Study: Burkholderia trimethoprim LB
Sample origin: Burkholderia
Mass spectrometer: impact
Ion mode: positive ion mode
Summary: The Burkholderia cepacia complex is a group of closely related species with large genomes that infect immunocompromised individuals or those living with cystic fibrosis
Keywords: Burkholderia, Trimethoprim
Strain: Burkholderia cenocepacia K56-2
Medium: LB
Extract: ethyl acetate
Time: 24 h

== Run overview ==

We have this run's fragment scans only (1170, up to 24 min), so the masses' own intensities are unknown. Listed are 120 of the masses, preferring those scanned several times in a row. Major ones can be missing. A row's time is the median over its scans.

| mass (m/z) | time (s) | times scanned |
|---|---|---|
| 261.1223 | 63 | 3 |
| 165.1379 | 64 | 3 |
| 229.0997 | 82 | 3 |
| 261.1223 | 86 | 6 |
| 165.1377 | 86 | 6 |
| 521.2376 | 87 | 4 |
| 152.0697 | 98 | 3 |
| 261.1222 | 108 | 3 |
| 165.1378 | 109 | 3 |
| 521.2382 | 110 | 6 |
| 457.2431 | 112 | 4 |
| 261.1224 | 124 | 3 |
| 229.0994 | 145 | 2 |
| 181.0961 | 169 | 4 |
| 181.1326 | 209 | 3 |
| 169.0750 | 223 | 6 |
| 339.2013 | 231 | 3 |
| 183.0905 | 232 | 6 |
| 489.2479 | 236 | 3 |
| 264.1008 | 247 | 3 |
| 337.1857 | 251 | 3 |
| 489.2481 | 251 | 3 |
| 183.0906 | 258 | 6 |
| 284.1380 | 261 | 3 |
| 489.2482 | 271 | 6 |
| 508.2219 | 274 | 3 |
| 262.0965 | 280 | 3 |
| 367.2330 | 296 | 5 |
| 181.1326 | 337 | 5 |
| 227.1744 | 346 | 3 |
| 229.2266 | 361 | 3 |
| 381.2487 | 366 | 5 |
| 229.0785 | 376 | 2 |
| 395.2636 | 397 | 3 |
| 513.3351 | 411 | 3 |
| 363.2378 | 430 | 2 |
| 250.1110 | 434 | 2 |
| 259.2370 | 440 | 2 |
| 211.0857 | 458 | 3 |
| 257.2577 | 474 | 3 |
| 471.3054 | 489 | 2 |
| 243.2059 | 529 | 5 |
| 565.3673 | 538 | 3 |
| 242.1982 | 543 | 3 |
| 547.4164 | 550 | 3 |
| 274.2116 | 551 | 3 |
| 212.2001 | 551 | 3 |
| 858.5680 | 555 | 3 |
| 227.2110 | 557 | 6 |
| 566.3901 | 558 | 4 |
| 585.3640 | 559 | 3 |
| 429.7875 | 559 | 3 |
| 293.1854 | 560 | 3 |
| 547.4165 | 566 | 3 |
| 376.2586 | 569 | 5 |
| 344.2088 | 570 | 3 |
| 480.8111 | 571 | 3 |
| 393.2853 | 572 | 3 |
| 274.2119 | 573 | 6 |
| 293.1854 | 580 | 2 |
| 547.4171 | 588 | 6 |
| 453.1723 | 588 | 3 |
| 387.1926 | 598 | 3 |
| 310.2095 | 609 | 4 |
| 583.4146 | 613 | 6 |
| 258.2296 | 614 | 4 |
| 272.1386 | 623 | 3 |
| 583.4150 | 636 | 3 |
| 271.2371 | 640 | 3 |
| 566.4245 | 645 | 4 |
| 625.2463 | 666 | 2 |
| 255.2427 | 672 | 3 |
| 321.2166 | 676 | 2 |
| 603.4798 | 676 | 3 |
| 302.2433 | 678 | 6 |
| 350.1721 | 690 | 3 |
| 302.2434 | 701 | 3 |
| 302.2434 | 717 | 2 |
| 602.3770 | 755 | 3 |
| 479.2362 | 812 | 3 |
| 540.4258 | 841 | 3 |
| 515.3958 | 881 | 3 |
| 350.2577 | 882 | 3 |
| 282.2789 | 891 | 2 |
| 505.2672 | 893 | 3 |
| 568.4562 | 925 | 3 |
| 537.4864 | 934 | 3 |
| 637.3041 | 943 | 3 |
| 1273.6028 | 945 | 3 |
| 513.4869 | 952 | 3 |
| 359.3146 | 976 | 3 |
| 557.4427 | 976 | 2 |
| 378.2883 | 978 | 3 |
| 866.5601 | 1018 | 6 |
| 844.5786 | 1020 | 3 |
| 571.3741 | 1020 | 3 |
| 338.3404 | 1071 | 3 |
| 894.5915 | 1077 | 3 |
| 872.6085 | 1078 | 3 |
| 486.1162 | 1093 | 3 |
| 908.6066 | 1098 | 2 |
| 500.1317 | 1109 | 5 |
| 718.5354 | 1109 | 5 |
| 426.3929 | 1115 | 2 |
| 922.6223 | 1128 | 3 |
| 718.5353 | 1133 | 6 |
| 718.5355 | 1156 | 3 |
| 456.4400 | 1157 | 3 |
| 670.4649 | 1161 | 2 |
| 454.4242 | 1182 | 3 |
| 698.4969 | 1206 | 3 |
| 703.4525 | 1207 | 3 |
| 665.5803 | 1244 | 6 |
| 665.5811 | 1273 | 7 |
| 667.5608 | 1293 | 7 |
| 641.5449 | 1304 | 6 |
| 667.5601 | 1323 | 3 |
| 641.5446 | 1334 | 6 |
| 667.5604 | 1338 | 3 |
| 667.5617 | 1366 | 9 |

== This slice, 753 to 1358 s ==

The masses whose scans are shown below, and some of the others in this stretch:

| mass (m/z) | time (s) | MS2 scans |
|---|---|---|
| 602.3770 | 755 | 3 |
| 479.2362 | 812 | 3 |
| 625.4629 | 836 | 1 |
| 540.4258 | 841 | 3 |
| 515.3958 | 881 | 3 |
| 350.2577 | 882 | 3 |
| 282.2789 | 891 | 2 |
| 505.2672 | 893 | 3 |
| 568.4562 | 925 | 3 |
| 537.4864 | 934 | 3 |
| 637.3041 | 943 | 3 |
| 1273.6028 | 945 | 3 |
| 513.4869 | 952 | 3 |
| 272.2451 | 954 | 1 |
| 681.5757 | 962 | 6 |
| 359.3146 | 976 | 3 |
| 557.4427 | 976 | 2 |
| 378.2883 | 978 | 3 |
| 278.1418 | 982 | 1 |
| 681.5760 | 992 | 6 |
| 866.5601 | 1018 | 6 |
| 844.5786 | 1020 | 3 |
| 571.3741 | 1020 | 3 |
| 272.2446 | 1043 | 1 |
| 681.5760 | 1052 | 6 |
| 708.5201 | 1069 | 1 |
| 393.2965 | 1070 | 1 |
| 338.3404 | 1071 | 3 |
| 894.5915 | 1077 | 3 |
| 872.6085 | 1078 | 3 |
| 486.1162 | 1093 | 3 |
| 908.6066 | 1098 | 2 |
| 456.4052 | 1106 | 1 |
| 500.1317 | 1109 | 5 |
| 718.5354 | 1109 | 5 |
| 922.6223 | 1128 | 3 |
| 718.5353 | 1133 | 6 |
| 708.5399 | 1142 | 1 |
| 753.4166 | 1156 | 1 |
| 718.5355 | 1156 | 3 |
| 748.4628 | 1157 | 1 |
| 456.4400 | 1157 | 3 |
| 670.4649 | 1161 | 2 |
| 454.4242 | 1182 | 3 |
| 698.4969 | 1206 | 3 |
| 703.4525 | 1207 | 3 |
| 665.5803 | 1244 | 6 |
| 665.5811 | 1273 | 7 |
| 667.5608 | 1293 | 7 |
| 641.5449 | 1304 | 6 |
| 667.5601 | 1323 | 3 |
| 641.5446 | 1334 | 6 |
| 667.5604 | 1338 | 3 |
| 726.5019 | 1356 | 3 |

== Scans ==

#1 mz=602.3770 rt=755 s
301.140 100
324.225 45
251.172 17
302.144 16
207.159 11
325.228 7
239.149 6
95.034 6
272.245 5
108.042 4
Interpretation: Ranked ion formulas (unconfirmed): C29H58NNaO8P+, score 0.14. Low-mass fragments fit 95.034 C3H3N4+.

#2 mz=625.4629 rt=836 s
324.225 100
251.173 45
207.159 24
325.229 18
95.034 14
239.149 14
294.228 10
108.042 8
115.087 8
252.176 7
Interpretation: Best ion formula, uncertain: C30H62N6NaO6+.
Annotated peaks: 108.042 C4H7NNaO+ | 115.087 C5H11N2O+ | 251.173 C12H24N2NaO2+

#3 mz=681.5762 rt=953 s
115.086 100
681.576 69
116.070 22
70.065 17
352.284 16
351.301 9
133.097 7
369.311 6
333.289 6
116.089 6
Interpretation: Tentatively CCCCCCCCCCCCCC(CC(=O)NC(CCCN)C(=O)O)OC(=O)CC(O)CCCCCCCC1CC1CCCCCC or a related isomer (C40H76N2O6, [M+H]+). Class: Carboxylic acids and derivatives.
Annotated peaks: 70.065 C4H8N+ | 115.086 C5H11N2O+ | 116.070 C5H10NO2+ | 133.097 C5H13N2O2+ | 333.289 C21H37N2O+ | 352.284 C21H38NO3+ | 369.311 C21H41N2O3+ | 681.576 precursor

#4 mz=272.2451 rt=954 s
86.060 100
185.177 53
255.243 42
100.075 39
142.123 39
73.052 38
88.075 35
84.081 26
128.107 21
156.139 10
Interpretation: Unknown.

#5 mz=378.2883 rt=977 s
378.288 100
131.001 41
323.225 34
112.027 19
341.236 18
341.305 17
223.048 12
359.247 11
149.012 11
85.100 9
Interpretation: Low-mass fragments fit 85.100 C6H13+.

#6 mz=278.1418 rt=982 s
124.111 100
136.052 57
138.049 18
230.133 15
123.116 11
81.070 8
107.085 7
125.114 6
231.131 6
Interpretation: Ranked ion formulas (unconfirmed): C12H24NO4S+, score 0.32. Low-mass fragments fit 124.111 C8H14N+, 123.116 C9H15+, 107.085 C8H11+, 81.070 C6H9+.

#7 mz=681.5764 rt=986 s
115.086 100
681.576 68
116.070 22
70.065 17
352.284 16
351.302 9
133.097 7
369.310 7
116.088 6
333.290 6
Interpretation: Tentatively CCCCCCCCCCCCCC(CC(=O)NC(CCCN)C(=O)O)OC(=O)CC(O)CCCCCCCC1CC1CCCCCC or a related isomer (C40H76N2O6, [M+H]+). Class: Carboxylic acids and derivatives.
Annotated peaks: 70.065 C4H8N+ | 115.086 C5H11N2O+ | 116.070 C5H10NO2+ | 133.097 C5H13N2O2+ | 333.290 C21H37N2O+ | 352.284 C21H38NO3+ | 369.310 C21H41N2O3+ | 681.576 precursor

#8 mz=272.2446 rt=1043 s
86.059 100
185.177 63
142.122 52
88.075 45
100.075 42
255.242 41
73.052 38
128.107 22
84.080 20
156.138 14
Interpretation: No annotation.

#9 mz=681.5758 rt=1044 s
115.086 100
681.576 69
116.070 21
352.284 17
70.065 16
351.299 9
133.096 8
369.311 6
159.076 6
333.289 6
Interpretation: Tentatively CCCCCCCCCCCCCC(CC(=O)NC(CCCN)C(=O)O)OC(=O)CC(O)CCCCCCCC1CC1CCCCCC or a related isomer (C40H76N2O6, [M+H]+). Class: Carboxylic acids and derivatives.
Annotated peaks: 70.065 C4H8N+ | 115.086 C5H11N2O+ | 116.070 C5H10NO2+ | 133.096 C5H13N2O2+ | 159.076 C6H11N2O3+ | 333.289 C21H37N2O+ | 351.299 C21H39N2O2+ | 352.284 C21H38NO3+ | 369.311 C21H41N2O3+ | 681.576 precursor

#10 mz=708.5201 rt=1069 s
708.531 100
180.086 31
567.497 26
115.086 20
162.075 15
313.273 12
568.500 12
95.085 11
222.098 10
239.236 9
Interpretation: A weak lead: PE 32:0;O, C37H74NO9P, [M+H]+. This scan alone may not settle the call.
Annotated peaks: 95.085 C7H11+ | 162.075 C6H12NO4+ | 180.086 C6H14NO5+ | 222.098 C8H16NO6+ | 239.236 C16H31O+ | 313.273 C19H37O3+ | 567.497 C35H67O5+

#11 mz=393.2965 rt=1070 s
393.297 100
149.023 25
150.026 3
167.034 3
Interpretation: Ion C22H42NaO4+, likely [M+Na]+ of C22H42O4; structure open.

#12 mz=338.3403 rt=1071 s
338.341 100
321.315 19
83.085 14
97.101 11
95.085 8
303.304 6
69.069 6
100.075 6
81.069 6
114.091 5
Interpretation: Ion C22H44NO+, likely [M+H]+ of C22H43NO; structure open. Class: Fatty Acyls.
Annotated peaks: 69.069 C5H9+ | 81.069 C6H9+ | 83.085 C6H11+ | 95.085 C7H11+ | 97.101 C7H13+ | 100.075 C5H10NO+ | 114.091 C6H12NO+ | 303.304 C22H39+ loss of H2O + NH3 | 321.315 C22H41O+ loss of NH3 | 338.341 precursor

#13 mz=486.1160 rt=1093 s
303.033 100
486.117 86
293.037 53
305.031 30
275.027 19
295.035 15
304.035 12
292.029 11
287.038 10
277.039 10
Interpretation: Ranked ion formulas (unconfirmed): C19H24N3O10S+, score 0.13.

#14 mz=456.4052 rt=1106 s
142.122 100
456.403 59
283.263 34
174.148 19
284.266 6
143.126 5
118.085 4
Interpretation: Best ion formula, uncertain: C27H54NO4+.
Annotated peaks: 118.085 C5H12NO2+ | 142.122 C8H16NO+ | 174.148 C9H20NO2+ | 283.263 C18H35O2+ | 456.403 precursor

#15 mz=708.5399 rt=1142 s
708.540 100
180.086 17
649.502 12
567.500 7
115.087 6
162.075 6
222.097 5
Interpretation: [M+H]+ of C41H73NO8; probably Bacteriohopanetetrol carbapseudopentose ether, CC(CCC(O)C(O)C(O)COC1C(N)C(O)C(O)C1(O)CO)C1CCC2(C)C1CCC1(C)C2CCC2C3(C)CCCC(C)(C)C3CCC21C or a near isomer. Class: Prenol lipids.
Structure candidates for C41H73NO8 [M+H]+, most likely first: Bacteriohopanetetrol carbapseudopentose ether, CC(CCC(O)C(O)C(O)COC1C(N)C(O)C(O)C1(O)CO)C1CCC2(C)C1CCC1(C)C2CCC2C3(C)CCCC(C)(C)C3CCC21C (0.21) | something else (0.79)
Annotated peaks: 162.075 C6H12NO4+ | 180.086 C6H14NO5+ | 222.097 C8H16NO6+ | 649.502 C39H69O7+ loss of C2H5NO | 708.540 precursor

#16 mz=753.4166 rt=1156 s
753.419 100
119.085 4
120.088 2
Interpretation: Likely siloxane background ion. This scan alone may not settle the call.

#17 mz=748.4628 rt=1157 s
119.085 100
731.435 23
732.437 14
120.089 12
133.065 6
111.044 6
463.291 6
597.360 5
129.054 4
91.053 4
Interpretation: Neutral losses: NH3 to 731.435. Low-mass fragments fit 119.085 C9H11+, 111.044 C6H7O2+.

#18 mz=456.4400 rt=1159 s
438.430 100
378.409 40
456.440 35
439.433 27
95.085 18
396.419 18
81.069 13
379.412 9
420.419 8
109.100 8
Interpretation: Likely the lipid Cer 28:0;O2 (C28H57NO3, [M+H]+).
Annotated peaks: 81.069 C6H9+ | 95.085 C7H11+ | 109.100 C8H13+ | 378.409 C26H52N+ loss of C2H6O3 | 396.419 C26H54NO+ loss of C2H4O2 | 420.419 C28H54NO+ loss of 2 H2O | 438.430 C28H56NO2+ loss of H2O | 456.440 precursor

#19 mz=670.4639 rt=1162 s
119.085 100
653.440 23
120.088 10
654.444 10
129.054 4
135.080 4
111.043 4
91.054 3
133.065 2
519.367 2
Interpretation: Best ion formula, uncertain: C40H64NO7+.
Annotated peaks: 119.085 C9H11+ | 653.440 C40H61O7+ loss of NH3

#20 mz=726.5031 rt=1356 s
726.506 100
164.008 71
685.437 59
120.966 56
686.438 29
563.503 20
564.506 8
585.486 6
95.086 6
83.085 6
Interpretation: A weak lead: PE 33:1, C38H74NO8P, [M+Na]+.

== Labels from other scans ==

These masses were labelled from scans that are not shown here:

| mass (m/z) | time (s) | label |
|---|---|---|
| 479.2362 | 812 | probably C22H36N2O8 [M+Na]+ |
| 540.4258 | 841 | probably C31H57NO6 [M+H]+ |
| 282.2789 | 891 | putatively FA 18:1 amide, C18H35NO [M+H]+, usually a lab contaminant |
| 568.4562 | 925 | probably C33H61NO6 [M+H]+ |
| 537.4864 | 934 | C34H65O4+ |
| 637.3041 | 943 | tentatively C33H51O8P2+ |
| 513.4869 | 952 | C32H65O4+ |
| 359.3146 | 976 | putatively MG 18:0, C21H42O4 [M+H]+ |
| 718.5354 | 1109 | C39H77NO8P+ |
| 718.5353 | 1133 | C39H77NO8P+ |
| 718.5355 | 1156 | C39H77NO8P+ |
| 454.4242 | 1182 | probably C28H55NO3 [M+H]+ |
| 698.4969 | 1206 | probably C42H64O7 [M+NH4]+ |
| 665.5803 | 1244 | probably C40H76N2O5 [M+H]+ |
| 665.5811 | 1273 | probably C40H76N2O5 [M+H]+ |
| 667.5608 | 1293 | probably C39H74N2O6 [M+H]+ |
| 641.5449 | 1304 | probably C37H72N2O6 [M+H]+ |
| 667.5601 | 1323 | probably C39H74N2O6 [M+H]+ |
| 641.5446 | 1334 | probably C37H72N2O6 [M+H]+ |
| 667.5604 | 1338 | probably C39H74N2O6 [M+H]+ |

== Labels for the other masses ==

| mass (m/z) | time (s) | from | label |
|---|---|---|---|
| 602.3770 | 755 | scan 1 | unknown |
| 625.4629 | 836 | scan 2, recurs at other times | tentatively C30H62N6NaO6+ (perhaps background, or a peak's tail) |
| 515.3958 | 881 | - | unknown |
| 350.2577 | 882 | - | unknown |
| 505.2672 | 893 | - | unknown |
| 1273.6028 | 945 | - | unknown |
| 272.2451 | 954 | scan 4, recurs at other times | unknown (perhaps background, or a peak's tail) |
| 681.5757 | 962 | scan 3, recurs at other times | tentatively CCCCCCCCCCCCCC(CC(=O)NC(CCCN)C(=O)O)OC(=O)CC(O)CCCCCCCC1CC1CCCCCC or an isomer, C40H76N2O6 [M+H]+ (perhaps background, or a peak's tail) |
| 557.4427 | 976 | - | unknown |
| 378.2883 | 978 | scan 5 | unknown |
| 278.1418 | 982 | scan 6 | unknown |
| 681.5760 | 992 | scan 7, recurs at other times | tentatively CCCCCCCCCCCCCC(CC(=O)NC(CCCN)C(=O)O)OC(=O)CC(O)CCCCCCCC1CC1CCCCCC or an isomer, C40H76N2O6 [M+H]+ (perhaps background, or a peak's tail) |
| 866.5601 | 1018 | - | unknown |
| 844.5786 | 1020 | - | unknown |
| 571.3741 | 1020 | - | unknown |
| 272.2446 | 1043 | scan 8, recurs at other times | unknown (perhaps background, or a peak's tail) |
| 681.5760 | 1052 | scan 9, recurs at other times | tentatively CCCCCCCCCCCCCC(CC(=O)NC(CCCN)C(=O)O)OC(=O)CC(O)CCCCCCCC1CC1CCCCCC or an isomer, C40H76N2O6 [M+H]+ (perhaps background, or a peak's tail) |
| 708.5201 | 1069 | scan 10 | tentatively PE 32:0;O, C37H74NO9P [M+H]+ |
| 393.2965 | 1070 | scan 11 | probably C22H42O4 [M+Na]+ |
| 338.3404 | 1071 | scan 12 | probably C22H43NO [M+H]+ |
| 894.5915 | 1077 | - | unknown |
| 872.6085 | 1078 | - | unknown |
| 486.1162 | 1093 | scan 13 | unknown |
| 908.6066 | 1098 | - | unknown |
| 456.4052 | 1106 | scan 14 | tentatively C27H54NO4+ |
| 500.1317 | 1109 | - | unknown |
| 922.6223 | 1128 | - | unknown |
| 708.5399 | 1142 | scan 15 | likely Bacteriohopanetetrol carbapseudopentose ether or an isomer, C41H73NO8 [M+H]+ |
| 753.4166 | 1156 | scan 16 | probably a siloxane background ion |
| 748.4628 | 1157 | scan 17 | unknown |
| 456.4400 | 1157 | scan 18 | likely Cer 28:0;O2, C28H57NO3 [M+H]+ |
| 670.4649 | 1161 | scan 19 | tentatively C40H64NO7+ |
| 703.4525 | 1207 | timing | probably [M+Na]+ of the molecule that gives 698.4969 (C42H64O7) |
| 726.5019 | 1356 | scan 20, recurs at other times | tentatively PE 33:1, C38H74NO8P [M+Na]+ (perhaps background, or a peak's tail) |

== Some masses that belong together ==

- At 1206 s, 2 masses probably come from one molecule, C42H64O7: 698.4969 [M+NH4]+ and 703.4525 [M+Na]+.